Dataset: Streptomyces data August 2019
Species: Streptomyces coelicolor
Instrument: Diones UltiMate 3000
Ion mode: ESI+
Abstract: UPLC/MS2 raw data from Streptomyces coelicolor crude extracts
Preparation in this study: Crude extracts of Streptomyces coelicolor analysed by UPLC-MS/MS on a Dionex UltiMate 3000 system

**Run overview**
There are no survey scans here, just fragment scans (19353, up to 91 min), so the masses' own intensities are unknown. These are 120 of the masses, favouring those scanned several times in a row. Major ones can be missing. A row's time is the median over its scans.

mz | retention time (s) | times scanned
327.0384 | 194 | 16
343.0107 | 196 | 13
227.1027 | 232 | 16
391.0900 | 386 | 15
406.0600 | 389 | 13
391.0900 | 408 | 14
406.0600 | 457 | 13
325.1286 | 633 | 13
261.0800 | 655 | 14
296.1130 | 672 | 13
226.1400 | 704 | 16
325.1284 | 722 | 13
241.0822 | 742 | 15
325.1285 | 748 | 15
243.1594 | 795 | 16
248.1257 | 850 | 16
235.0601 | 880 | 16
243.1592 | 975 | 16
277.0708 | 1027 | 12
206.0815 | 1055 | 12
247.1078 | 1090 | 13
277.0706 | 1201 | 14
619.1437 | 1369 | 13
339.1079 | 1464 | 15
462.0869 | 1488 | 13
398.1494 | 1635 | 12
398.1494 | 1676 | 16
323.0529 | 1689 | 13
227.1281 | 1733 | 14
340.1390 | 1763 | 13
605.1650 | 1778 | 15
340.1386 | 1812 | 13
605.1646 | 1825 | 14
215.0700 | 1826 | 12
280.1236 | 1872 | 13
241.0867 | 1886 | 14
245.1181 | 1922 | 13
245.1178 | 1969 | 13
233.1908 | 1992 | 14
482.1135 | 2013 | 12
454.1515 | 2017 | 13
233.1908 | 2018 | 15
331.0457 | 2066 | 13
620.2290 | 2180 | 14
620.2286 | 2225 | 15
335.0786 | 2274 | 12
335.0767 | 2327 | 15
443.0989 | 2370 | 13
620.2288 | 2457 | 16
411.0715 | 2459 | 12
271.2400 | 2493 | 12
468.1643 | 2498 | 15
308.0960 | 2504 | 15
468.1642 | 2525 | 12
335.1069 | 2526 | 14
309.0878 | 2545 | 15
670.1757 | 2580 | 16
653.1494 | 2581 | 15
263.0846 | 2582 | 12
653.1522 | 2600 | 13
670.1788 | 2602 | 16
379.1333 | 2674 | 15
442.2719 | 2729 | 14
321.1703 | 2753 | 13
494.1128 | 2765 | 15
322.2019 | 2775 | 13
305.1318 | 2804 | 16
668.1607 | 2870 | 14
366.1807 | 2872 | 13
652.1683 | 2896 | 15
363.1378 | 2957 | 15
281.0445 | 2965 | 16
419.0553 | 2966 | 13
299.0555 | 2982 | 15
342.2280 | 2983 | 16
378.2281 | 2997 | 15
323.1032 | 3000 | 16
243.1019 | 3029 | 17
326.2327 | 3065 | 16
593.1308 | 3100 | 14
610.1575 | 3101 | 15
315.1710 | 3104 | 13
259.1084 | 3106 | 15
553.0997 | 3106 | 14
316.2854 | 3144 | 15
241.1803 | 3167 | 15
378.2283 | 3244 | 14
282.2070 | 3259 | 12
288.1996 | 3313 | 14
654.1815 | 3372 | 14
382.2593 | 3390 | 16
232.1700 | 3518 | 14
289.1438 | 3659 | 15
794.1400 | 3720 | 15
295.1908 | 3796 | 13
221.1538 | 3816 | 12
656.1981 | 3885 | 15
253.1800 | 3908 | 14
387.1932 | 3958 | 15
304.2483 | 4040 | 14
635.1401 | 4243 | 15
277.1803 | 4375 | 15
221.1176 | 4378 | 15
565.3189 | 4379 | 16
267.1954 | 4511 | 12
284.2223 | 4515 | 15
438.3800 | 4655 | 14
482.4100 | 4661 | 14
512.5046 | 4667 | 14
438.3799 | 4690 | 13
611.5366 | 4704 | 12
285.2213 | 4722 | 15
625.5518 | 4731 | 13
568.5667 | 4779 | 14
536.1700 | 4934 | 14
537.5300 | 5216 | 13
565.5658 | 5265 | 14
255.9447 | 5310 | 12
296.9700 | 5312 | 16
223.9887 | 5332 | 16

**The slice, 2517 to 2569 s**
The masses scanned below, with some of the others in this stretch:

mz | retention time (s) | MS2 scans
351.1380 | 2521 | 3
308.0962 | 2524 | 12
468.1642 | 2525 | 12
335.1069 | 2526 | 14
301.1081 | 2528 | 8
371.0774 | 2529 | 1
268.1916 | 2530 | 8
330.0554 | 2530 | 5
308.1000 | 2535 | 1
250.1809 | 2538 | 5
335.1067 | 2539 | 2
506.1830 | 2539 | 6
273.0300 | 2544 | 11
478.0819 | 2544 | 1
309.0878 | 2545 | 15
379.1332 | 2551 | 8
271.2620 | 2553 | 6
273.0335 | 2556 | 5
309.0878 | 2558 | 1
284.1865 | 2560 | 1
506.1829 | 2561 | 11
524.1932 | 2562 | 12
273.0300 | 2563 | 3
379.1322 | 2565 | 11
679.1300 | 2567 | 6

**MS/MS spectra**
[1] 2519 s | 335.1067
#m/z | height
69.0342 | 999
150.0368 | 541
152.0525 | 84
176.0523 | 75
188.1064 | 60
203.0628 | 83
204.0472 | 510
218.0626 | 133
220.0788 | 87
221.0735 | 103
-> The ion is C16H19N2O4S+. Estimated probability 0.94.
Peak assignments: 69.0342 = C4H5O+; 150.0368 = C8H8NS+; 152.0525 = C8H10NS+; 176.0523 = C10H10NS+; 188.1064 = C12H14NO+; 203.0628 = C11H11N2S+; 204.0472 = C11H10NOS+; 218.0626 = C12H12NOS+; 220.0788 = C12H14NOS+; 221.0735 = C11H13N2OS+

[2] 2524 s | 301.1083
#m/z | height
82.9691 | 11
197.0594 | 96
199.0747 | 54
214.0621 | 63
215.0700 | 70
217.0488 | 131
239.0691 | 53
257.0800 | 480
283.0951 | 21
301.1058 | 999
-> Formula C17H16O5 ([M+H]+), rings plus double bonds: 10. No structure assigned.
Peak assignments: 197.0594 = C13H9O2+; 199.0747 = C13H11O2+; 214.0621 = C13H10O3+•; 215.0700 = C13H11O3+ (loss of C4H6O2); 217.0488 = C12H9O4+ (loss of C5H8O); 239.0691 = C15H11O3+ (loss of C2H6O2); 257.0800 = C15H13O4+ (loss of C2H4O); 283.0951 = C17H15O4+ (loss of H2O); 301.1058 = C17H17O5+ (precursor)

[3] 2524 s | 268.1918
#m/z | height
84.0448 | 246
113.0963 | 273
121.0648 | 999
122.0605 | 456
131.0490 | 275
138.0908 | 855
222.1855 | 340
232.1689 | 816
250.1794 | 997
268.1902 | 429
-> The ion is C15H26NO3+. Estimated probability 1.00.
Peak assignments: 84.0448 = C4H6NO+; 113.0963 = C7H13O+; 121.0648 = C8H9O+; 122.0605 = C7H8NO+; 131.0490 = C9H7O+; 138.0908 = C8H12NO+; 222.1855 = C14H24NO+ (loss of CH2O2); 232.1689 = C15H22NO+ (loss of 2 H2O); 250.1794 = C15H24NO2+ (loss of H2O); 268.1902 = C15H26NO3+ (precursor)

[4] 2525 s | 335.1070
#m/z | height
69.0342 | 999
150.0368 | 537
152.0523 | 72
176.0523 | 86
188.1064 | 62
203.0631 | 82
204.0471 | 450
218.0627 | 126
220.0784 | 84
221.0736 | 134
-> The ion is C16H19N2O4S+. Estimated probability 0.94.
Peak assignments: 69.0342 = C4H5O+; 150.0368 = C8H8NS+; 152.0523 = C8H10NS+; 176.0523 = C10H10NS+; 188.1064 = C12H14NO+; 203.0631 = C11H11N2S+; 204.0471 = C11H10NOS+; 218.0627 = C12H12NOS+; 220.0784 = C12H14NOS+; 221.0736 = C11H13N2OS+

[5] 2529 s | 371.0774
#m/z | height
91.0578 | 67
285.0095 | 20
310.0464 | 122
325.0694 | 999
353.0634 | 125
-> Ion formula probably C19H15O8+. Estimated probability 0.84.
Peak assignments: 310.0464 = C17H10O6+•; 325.0694 = C18H13O6+ (loss of CH2O2); 353.0634 = C19H13O7+ (loss of H2O)

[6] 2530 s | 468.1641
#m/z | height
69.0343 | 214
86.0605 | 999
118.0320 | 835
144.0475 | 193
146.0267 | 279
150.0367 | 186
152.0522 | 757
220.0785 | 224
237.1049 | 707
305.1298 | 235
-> Fragments with one fitting formula: 86.0605 C4H8NO+, 69.0343 C4H5O+. Ranked ion formulas (unconfirmed): C17H30N3O10S+ 0.10. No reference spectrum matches.

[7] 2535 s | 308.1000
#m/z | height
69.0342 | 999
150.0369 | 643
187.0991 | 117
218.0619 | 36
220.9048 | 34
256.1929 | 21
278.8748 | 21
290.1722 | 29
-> Fragments with one fitting formula: 69.0342 C4H5O+. Ranked ion formulas (unconfirmed): C12H22NO4S2+ 0.11. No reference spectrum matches.

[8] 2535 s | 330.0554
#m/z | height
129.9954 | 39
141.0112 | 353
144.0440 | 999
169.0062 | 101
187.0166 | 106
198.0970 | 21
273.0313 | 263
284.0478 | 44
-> [M+H]+ of C15H11N3O4S, probably Indolokine A3, O=C(O)CNC(=O)c1csc(C(=O)c2c[nH]c3ccccc23)n1. Estimated probability 0.78. Class: Carboxylic acids and derivatives.
Possible structures for C15H11N3O4S [M+H]+ (probability): 0.78 Indolokine A3, O=C(O)CNC(=O)c1csc(C(=O)c2c[nH]c3ccccc23)n1; 0.22 not listed
Peak assignments: 141.0112 = C5H5N2OS+; 144.0440 = C9H6NO+ from *C(=O)c1c[nH]c2ccccc12; 169.0062 = C6H5N2O2S+; 273.0313 = C13H9N2O3S+ (loss of C2H3NO); 284.0478 = C14H10N3O2S+ (loss of CH2O2)

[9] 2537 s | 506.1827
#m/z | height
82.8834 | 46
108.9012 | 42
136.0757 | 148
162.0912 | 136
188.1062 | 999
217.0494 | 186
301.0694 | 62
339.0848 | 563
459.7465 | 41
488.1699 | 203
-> Losses from the precursor: H2O to 488.1699. Ranked ion formulas (unconfirmed): C28H28NO8+ 0.60; C23H33NNaO8S+ 0.39. The first would be C28H27NO8 as [M+H]+. If C28H28NO8+: fragment formulas: 488.1699 C28H26NO7+, 339.0848 C19H15O6+, 301.0694 C16H13O6+, 217.0494 C12H9O4+, 188.1062 C12H14NO+, 162.0912 C10H12NO+, 136.0757 C8H10NO+. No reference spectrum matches.

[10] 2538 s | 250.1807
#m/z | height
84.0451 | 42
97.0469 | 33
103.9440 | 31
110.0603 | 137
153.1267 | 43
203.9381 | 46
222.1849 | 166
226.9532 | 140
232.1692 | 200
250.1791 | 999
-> Likely formula C15H23NO2 ([M+H]+, ion C15H24NO2+). Estimated probability 0.72.
Peak assignments: 84.0451 = C4H6NO+; 110.0603 = C6H8NO+; 153.1267 = C10H17O+ (loss of C5H7NO); 222.1849 = C14H24NO+ (loss of CO); 232.1692 = C15H22NO+ (loss of H2O); 250.1791 = C15H24NO2+ (precursor)

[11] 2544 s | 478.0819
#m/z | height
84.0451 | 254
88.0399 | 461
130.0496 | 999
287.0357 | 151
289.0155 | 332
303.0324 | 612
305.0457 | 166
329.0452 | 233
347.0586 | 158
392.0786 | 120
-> Fragments with one fitting formula: 130.0496 C5H8NO3+, 88.0399 C3H6NO2+, 84.0451 C4H6NO+. Ranked ion formulas (unconfirmed): C21H20NO10S+ 0.23. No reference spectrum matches.

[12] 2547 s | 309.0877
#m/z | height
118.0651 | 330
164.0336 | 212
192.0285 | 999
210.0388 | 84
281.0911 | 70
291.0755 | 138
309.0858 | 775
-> Likely formula C17H12N2O4 ([M+H]+, ion C17H13N2O4+). Estimated probability 0.74.
Peak assignments: 118.0651 = C8H8N+; 164.0336 = C8H6NO3+; 192.0285 = C9H6NO4+; 281.0911 = C16H13N2O3+ (loss of CO); 291.0755 = C17H11N2O3+ (loss of H2O); 309.0858 = C17H13N2O4+ (precursor)

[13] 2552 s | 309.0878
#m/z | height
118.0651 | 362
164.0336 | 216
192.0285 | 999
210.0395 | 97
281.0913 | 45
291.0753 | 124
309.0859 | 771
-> Likely formula C17H12N2O4 ([M+H]+, ion C17H13N2O4+). Estimated probability 0.74.
Peak assignments: 118.0651 = C8H8N+; 164.0336 = C8H6NO3+; 192.0285 = C9H6NO4+; 281.0913 = C16H13N2O3+ (loss of CO); 291.0753 = C17H11N2O3+ (loss of H2O); 309.0859 = C17H13N2O4+ (precursor)

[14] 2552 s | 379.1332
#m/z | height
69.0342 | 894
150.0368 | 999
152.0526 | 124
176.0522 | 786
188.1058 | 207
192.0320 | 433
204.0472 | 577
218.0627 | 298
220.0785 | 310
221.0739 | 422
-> Ion formula probably C18H23N2O5S+. Estimated probability 0.64.
Peak assignments: 69.0342 = C4H5O+; 150.0368 = C8H8NS+; 152.0526 = C8H10NS+; 176.0522 = C10H10NS+; 188.1058 = C12H14NO+; 192.0320 = C6H10NO4S+; 204.0472 = C11H10NOS+; 218.0627 = C12H12NOS+; 220.0785 = C12H14NOS+; 221.0739 = C11H13N2OS+

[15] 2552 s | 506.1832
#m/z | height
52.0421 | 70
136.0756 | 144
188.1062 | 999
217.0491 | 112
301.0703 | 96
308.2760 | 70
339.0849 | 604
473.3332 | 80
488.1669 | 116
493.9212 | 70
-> Ion formula probably C28H28NO8+. This ion alone may not settle the call. Estimated probability 0.59.
Peak assignments: 136.0756 = C8H10NO+; 188.1062 = C12H14NO+; 217.0491 = C12H9O4+; 301.0703 = C16H13O6+; 339.0849 = C19H15O6+; 488.1669 = C28H26NO7+ (loss of H2O)

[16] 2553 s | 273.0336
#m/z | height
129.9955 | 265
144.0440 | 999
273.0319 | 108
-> Tentatively Indolokine A5, O=C(O)c1csc(C(=O)c2c[nH]c3ccccc23)n1 or a related isomer (C13H8N2O3S, [M+H]+). Estimated probability 0.51. Class: Indoles and derivatives.
Possible structures for C13H8N2O3S [M+H]+ (probability): 0.28 Indolokine A5, O=C(O)c1csc(C(=O)c2c[nH]c3ccccc23)n1; 0.72 not listed
Peak assignments: 129.9955 = C4H4NO2S+; 144.0440 = C9H6NO+; 273.0319 = C13H9N2O3S+ (precursor)

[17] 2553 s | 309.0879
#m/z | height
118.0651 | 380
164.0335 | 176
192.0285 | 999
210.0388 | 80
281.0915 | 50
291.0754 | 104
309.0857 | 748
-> Likely formula C17H12N2O4 ([M+H]+, ion C17H13N2O4+). Estimated probability 0.74.
Peak assignments: 118.0651 = C8H8N+; 164.0335 = C8H6NO3+; 192.0285 = C9H6NO4+; 281.0915 = C16H13N2O3+ (loss of CO); 291.0754 = C17H11N2O3+ (loss of H2O); 309.0857 = C17H13N2O4+ (precursor)

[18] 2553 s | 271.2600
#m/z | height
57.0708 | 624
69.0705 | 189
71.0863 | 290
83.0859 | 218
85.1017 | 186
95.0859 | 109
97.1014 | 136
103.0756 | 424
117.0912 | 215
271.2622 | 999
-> Fragments with one fitting formula: 71.0863 C5H11+, 69.0705 C5H9+. No formula scored well. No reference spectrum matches.

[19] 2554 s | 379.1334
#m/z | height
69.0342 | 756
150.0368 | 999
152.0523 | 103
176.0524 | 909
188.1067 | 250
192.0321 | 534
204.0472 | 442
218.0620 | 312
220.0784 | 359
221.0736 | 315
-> Ion formula probably C18H23N2O5S+. Estimated probability 0.64.
Peak assignments: 69.0342 = C4H5O+; 150.0368 = C8H8NS+; 152.0523 = C8H10NS+; 176.0524 = C10H10NS+; 188.1067 = C12H14NO+; 192.0321 = C6H10NO4S+; 204.0472 = C11H10NOS+; 218.0620 = C12H12NOS+; 220.0784 = C12H14NOS+; 221.0736 = C11H13N2OS+

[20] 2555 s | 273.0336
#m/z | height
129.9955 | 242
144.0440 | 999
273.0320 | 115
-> [M+H]+ of C13H8N2O3S, probably Indolokine A5, O=C(O)c1csc(C(=O)c2c[nH]c3ccccc23)n1. Estimated probability 0.73. Class: Indoles and derivatives.
Possible structures for C13H8N2O3S [M+H]+ (probability): 0.73 Indolokine A5, O=C(O)c1csc(C(=O)c2c[nH]c3ccccc23)n1; 0.03 1H-indole-3-carbonyl 1,3-thiazole-4-carboxylate, O=C(OC(=O)c1c[nH]c2ccccc12)c1cscn1; 0.24 not listed
Peak assignments: 129.9955 = C4H4NO2S+ from *c1nc(C(=O)O)cs1; 144.0440 = C9H6NO+ from *C(=O)c1c[nH]c2ccccc12; 273.0320 = C13H9N2O3S+ (precursor)

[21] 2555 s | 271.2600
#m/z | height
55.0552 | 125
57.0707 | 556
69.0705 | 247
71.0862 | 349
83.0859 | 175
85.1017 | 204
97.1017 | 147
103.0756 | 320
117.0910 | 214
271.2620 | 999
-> Fragments with one fitting formula: 71.0862 C5H11+, 69.0705 C5H9+, 57.0707 C4H9+. No formula scored well. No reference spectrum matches.

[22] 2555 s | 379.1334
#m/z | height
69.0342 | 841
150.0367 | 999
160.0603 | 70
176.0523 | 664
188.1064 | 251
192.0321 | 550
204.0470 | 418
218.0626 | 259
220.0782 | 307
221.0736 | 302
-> Ion formula probably C18H23N2O5S+. Estimated probability 0.64.
Peak assignments: 69.0342 = C4H5O+; 150.0367 = C8H8NS+; 160.0603 = C6H10NO4+; 176.0523 = C10H10NS+; 188.1064 = C12H14NO+; 192.0321 = C6H10NO4S+; 204.0470 = C11H10NOS+; 218.0626 = C12H12NOS+; 220.0782 = C12H14NOS+; 221.0736 = C11H13N2OS+

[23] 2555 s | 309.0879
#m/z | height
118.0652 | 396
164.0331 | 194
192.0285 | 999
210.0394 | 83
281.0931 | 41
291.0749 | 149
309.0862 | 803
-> Likely formula C17H12N2O4 ([M+H]+, ion C17H13N2O4+). Estimated probability 0.74.
Peak assignments: 118.0652 = C8H8N+; 164.0331 = C8H6NO3+; 192.0285 = C9H6NO4+; 281.0931 = C16H13N2O3+ (loss of CO); 291.0749 = C17H11N2O3+ (loss of H2O); 309.0862 = C17H13N2O4+ (precursor)

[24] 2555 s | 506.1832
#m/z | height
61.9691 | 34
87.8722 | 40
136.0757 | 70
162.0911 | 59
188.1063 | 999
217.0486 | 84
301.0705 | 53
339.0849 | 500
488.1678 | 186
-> Fragments with one fitting formula: 136.0757 C8H10NO+. Ranked ion formulas (unconfirmed): C28H28NO8+ 0.14; C23H33NNaO8S+ 0.14. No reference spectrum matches.

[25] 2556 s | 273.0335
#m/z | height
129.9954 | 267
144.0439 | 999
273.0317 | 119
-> Tentatively Indolokine A5, O=C(O)c1csc(C(=O)c2c[nH]c3ccccc23)n1 or a related isomer (C13H8N2O3S, [M+H]+). Estimated probability 0.51. Class: Indoles and derivatives.
Possible structures for C13H8N2O3S [M+H]+ (probability): 0.28 Indolokine A5, O=C(O)c1csc(C(=O)c2c[nH]c3ccccc23)n1; 0.72 not listed
Peak assignments: 129.9954 = C4H4NO2S+; 144.0439 = C9H6NO+; 273.0317 = C13H9N2O3S+ (precursor)

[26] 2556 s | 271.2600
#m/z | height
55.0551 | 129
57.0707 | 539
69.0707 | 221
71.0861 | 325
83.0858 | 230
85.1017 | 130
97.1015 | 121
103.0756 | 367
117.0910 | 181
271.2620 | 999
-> Fragments with one fitting formula: 71.0861 C5H11+, 69.0707 C5H9+. No formula scored well. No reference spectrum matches.

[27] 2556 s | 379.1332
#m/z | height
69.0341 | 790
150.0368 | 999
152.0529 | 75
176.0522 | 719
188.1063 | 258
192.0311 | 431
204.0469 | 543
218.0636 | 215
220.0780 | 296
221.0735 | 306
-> Ion formula probably C18H23N2O5S+. Estimated probability 0.64.
Peak assignments: 69.0341 = C4H5O+; 150.0368 = C8H8NS+; 152.0529 = C8H10NS+; 176.0522 = C10H10NS+; 188.1063 = C12H14NO+; 204.0469 = C11H10NOS+; 218.0636 = C12H12NOS+; 220.0780 = C12H14NOS+; 221.0735 = C11H13N2OS+

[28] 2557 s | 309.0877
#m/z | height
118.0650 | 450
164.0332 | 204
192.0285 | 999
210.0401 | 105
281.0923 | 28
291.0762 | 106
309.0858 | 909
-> Likely formula C17H12N2O4 ([M+H]+, ion C17H13N2O4+). Estimated probability 0.74.
Peak assignments: 118.0650 = C8H8N+; 164.0332 = C8H6NO3+; 192.0285 = C9H6NO4+; 291.0762 = C17H11N2O3+ (loss of H2O); 309.0858 = C17H13N2O4+ (precursor)

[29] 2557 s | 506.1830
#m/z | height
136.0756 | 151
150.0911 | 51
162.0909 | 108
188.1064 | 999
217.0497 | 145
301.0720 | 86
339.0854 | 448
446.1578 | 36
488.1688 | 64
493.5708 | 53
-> Ion formula probably C28H28NO8+. This ion alone may not settle the call. Estimated probability 0.58.
Peak assignments: 136.0756 = C8H10NO+; 150.0911 = C9H12NO+; 162.0909 = C10H12NO+; 188.1064 = C12H14NO+; 217.0497 = C12H9O4+; 339.0854 = C19H15O6+; 488.1688 = C28H26NO7+ (loss of H2O)

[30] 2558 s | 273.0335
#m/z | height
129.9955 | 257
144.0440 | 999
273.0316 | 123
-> Tentatively Indolokine A5, O=C(O)c1csc(C(=O)c2c[nH]c3ccccc23)n1 or a related isomer (C13H8N2O3S, [M+H]+). Estimated probability 0.51. Class: Indoles and derivatives.
Possible structures for C13H8N2O3S [M+H]+ (probability): 0.28 Indolokine A5, O=C(O)c1csc(C(=O)c2c[nH]c3ccccc23)n1; 0.72 not listed
Peak assignments: 129.9955 = C4H4NO2S+; 144.0440 = C9H6NO+; 273.0316 = C13H9N2O3S+ (precursor)

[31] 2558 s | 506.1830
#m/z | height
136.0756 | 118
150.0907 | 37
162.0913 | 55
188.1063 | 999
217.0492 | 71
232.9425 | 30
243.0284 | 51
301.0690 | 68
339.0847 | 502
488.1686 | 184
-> Ion formula probably C28H28NO8+. This ion alone may not settle the call. Estimated probability 0.62.
Peak assignments: 136.0756 = C8H10NO+; 162.0913 = C10H12NO+; 188.1063 = C12H14NO+; 217.0492 = C12H9O4+; 243.0284 = C13H7O5+; 301.0690 = C16H13O6+; 339.0847 = C19H15O6+; 488.1686 = C28H26NO7+ (loss of H2O)

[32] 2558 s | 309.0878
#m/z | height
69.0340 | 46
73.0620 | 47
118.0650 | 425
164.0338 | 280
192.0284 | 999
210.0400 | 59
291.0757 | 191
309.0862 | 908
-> Likely formula C17H12N2O4 ([M+H]+, ion C17H13N2O4+). Estimated probability 0.74.
Peak assignments: 69.0340 = C4H5O+; 118.0650 = C8H8N+; 164.0338 = C8H6NO3+; 192.0284 = C9H6NO4+; 291.0757 = C17H11N2O3+ (loss of H2O); 309.0862 = C17H13N2O4+ (precursor)

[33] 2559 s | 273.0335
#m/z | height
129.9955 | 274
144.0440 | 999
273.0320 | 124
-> Tentatively Indolokine A5, O=C(O)c1csc(C(=O)c2c[nH]c3ccccc23)n1 or a related isomer (C13H8N2O3S, [M+H]+). Estimated probability 0.51. Class: Indoles and derivatives.
Possible structures for C13H8N2O3S [M+H]+ (probability): 0.28 Indolokine A5, O=C(O)c1csc(C(=O)c2c[nH]c3ccccc23)n1; 0.72 not listed
Peak assignments: 129.9955 = C4H4NO2S+; 144.0440 = C9H6NO+; 273.0320 = C13H9N2O3S+ (precursor)

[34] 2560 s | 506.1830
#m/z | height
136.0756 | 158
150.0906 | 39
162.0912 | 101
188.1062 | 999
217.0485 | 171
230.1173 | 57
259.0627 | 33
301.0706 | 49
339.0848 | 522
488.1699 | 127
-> Ion formula probably C28H28NO8+. This ion alone may not settle the call. Estimated probability 0.64.
Peak assignments: 136.0756 = C8H10NO+; 162.0912 = C10H12NO+; 188.1062 = C12H14NO+; 217.0485 = C12H9O4+; 230.1173 = C14H16NO2+; 301.0706 = C16H13O6+; 339.0848 = C19H15O6+; 488.1699 = C28H26NO7+ (loss of H2O)

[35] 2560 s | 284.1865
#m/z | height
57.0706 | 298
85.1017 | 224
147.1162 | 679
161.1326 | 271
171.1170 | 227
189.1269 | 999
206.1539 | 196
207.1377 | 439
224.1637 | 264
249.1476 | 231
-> The ion is C15H26NO4+. Estimated probability 1.00.
Peak assignments: 57.0706 = C4H9+; 85.1017 = C6H13+; 147.1162 = C11H15+; 161.1326 = C12H17+; 171.1170 = C13H15+; 189.1269 = C13H17O+; 206.1539 = C13H20NO+ (loss of C2H6O3); 207.1377 = C13H19O2+ (loss of C2H7NO2); 224.1637 = C13H22NO2+ (loss of C2H4O2); 249.1476 = C15H21O3+ (loss of H2O + NH3)

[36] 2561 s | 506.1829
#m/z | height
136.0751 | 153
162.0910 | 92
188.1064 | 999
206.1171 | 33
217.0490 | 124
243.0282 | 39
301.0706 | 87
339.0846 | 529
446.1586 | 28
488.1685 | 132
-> Ion formula probably C28H28NO8+. This ion alone may not settle the call. Estimated probability 0.54.
Peak assignments: 136.0751 = C8H10NO+; 162.0910 = C10H12NO+; 188.1064 = C12H14NO+; 217.0490 = C12H9O4+; 301.0706 = C16H13O6+; 339.0846 = C19H15O6+; 488.1685 = C28H26NO7+ (loss of H2O)

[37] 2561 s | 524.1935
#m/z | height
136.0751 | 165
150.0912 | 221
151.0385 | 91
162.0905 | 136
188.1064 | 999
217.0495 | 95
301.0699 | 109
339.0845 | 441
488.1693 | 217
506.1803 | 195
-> The ion is C28H30NO9+. Estimated probability 0.93.
Peak assignments: 136.0751 = C8H10NO+; 150.0912 = C9H12NO+; 151.0385 = C8H7O3+; 162.0905 = C10H12NO+; 188.1064 = C12H14NO+; 217.0495 = C12H9O4+; 301.0699 = C16H13O6+; 339.0845 = C19H15O6+; 488.1693 = C28H26NO7+ (loss of 2 H2O); 506.1803 = C28H28NO8+ (loss of H2O)

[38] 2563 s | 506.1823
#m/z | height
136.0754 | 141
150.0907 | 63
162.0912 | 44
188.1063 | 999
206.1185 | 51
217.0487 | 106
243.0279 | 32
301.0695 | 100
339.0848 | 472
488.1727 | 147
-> Ion formula probably C28H28NO8+. This ion alone may not settle the call. Estimated probability 0.86.
Peak assignments: 136.0754 = C8H10NO+; 150.0907 = C9H12NO+; 162.0912 = C10H12NO+; 188.1063 = C12H14NO+; 217.0487 = C12H9O4+; 301.0695 = C16H13O6+; 339.0848 = C19H15O6+

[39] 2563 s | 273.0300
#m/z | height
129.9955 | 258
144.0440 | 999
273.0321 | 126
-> Ion formula probably C13H9N2O3S+. Estimated probability 0.68.
Possible structures for C13H8N2O3S [M+H]+ (probability): 0.24 Indolokine A5, O=C(O)c1csc(C(=O)c2c[nH]c3ccccc23)n1; 0.03 1H-indole-3-carbonyl 1,3-thiazole-4-carboxylate, O=C(OC(=O)c1c[nH]c2ccccc12)c1cscn1; 0.73 not listed
Peak assignments: 129.9955 = C4H4NO2S+; 144.0440 = C9H6NO+; 273.0321 = C13H9N2O3S+ (precursor)

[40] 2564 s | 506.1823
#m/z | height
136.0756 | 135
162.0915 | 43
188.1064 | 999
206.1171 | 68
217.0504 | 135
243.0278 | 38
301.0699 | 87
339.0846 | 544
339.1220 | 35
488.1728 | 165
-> Ion formula probably C28H28NO8+. This ion alone may not settle the call. Estimated probability 0.85.
Peak assignments: 136.0756 = C8H10NO+; 162.0915 = C10H12NO+; 188.1064 = C12H14NO+; 206.1171 = C12H16NO2+; 217.0504 = C12H9O4+; 301.0699 = C16H13O6+; 339.0846 = C19H15O6+

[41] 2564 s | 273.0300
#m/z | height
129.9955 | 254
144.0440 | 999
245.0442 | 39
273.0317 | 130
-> Ion formula probably C13H9N2O3S+. Estimated probability 0.68.
Possible structures for C13H8N2O3S [M+H]+ (probability): 0.24 Indolokine A5, O=C(O)c1csc(C(=O)c2c[nH]c3ccccc23)n1; 0.03 1H-indole-3-carbonyl 1,3-thiazole-4-carboxylate, O=C(OC(=O)c1c[nH]c2ccccc12)c1cscn1; 0.73 not listed
Peak assignments: 129.9955 = C4H4NO2S+; 144.0440 = C9H6NO+; 273.0317 = C13H9N2O3S+ (precursor)

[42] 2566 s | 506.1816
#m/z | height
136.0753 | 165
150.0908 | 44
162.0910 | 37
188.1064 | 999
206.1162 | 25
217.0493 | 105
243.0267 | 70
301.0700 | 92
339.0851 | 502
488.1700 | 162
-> The ion is C28H28NO8+. This ion alone may not settle the call. Estimated probability 0.91.
Peak assignments: 136.0753 = C8H10NO+; 150.0908 = C9H12NO+; 188.1064 = C12H14NO+; 217.0493 = C12H9O4+; 301.0700 = C16H13O6+; 339.0851 = C19H15O6+; 488.1700 = C28H26NO7+ (loss of H2O)

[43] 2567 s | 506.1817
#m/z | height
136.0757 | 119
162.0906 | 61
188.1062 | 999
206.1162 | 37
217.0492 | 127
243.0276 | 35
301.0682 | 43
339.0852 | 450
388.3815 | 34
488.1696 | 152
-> Ion formula probably C28H28NO8+. This ion alone may not settle the call. Estimated probability 0.88.
Peak assignments: 136.0757 = C8H10NO+; 162.0906 = C10H12NO+; 188.1062 = C12H14NO+; 217.0492 = C12H9O4+; 339.0852 = C19H15O6+; 488.1696 = C28H26NO7+ (loss of H2O)

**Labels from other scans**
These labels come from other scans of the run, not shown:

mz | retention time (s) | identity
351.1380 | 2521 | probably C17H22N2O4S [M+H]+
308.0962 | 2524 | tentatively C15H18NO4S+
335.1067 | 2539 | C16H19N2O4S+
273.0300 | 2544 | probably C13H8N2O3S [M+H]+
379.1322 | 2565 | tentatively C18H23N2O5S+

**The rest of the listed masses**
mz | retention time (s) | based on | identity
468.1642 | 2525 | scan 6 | no label
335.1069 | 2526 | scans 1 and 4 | C16H19N2O4S+
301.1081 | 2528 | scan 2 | probably C17H16O5 [M+H]+
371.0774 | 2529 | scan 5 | tentatively C19H15O8+
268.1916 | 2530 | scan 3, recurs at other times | C15H26NO3+ (perhaps background, or a peak's tail)
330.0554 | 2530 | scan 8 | likely Indolokine A3, C15H11N3O4S [M+H]+
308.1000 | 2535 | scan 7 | no label
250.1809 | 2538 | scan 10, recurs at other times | probably C15H23NO2 [M+H]+ (perhaps background, or a peak's tail)
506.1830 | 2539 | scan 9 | no label
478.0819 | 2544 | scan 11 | no label
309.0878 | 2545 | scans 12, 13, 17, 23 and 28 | probably C17H12N2O4 [M+H]+
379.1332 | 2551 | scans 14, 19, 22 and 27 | tentatively C18H23N2O5S+
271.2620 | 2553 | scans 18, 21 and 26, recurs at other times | no label (perhaps background, or a peak's tail)
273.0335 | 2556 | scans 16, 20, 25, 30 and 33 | likely Indolokine A5, C13H8N2O3S [M+H]+
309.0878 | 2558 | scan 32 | probably C17H12N2O4 [M+H]+
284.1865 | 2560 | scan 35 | C15H26NO4+
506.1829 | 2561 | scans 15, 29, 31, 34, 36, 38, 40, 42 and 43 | tentatively C28H28NO8+
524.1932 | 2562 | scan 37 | C28H30NO9+
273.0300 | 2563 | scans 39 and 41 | tentatively C13H9N2O3S+
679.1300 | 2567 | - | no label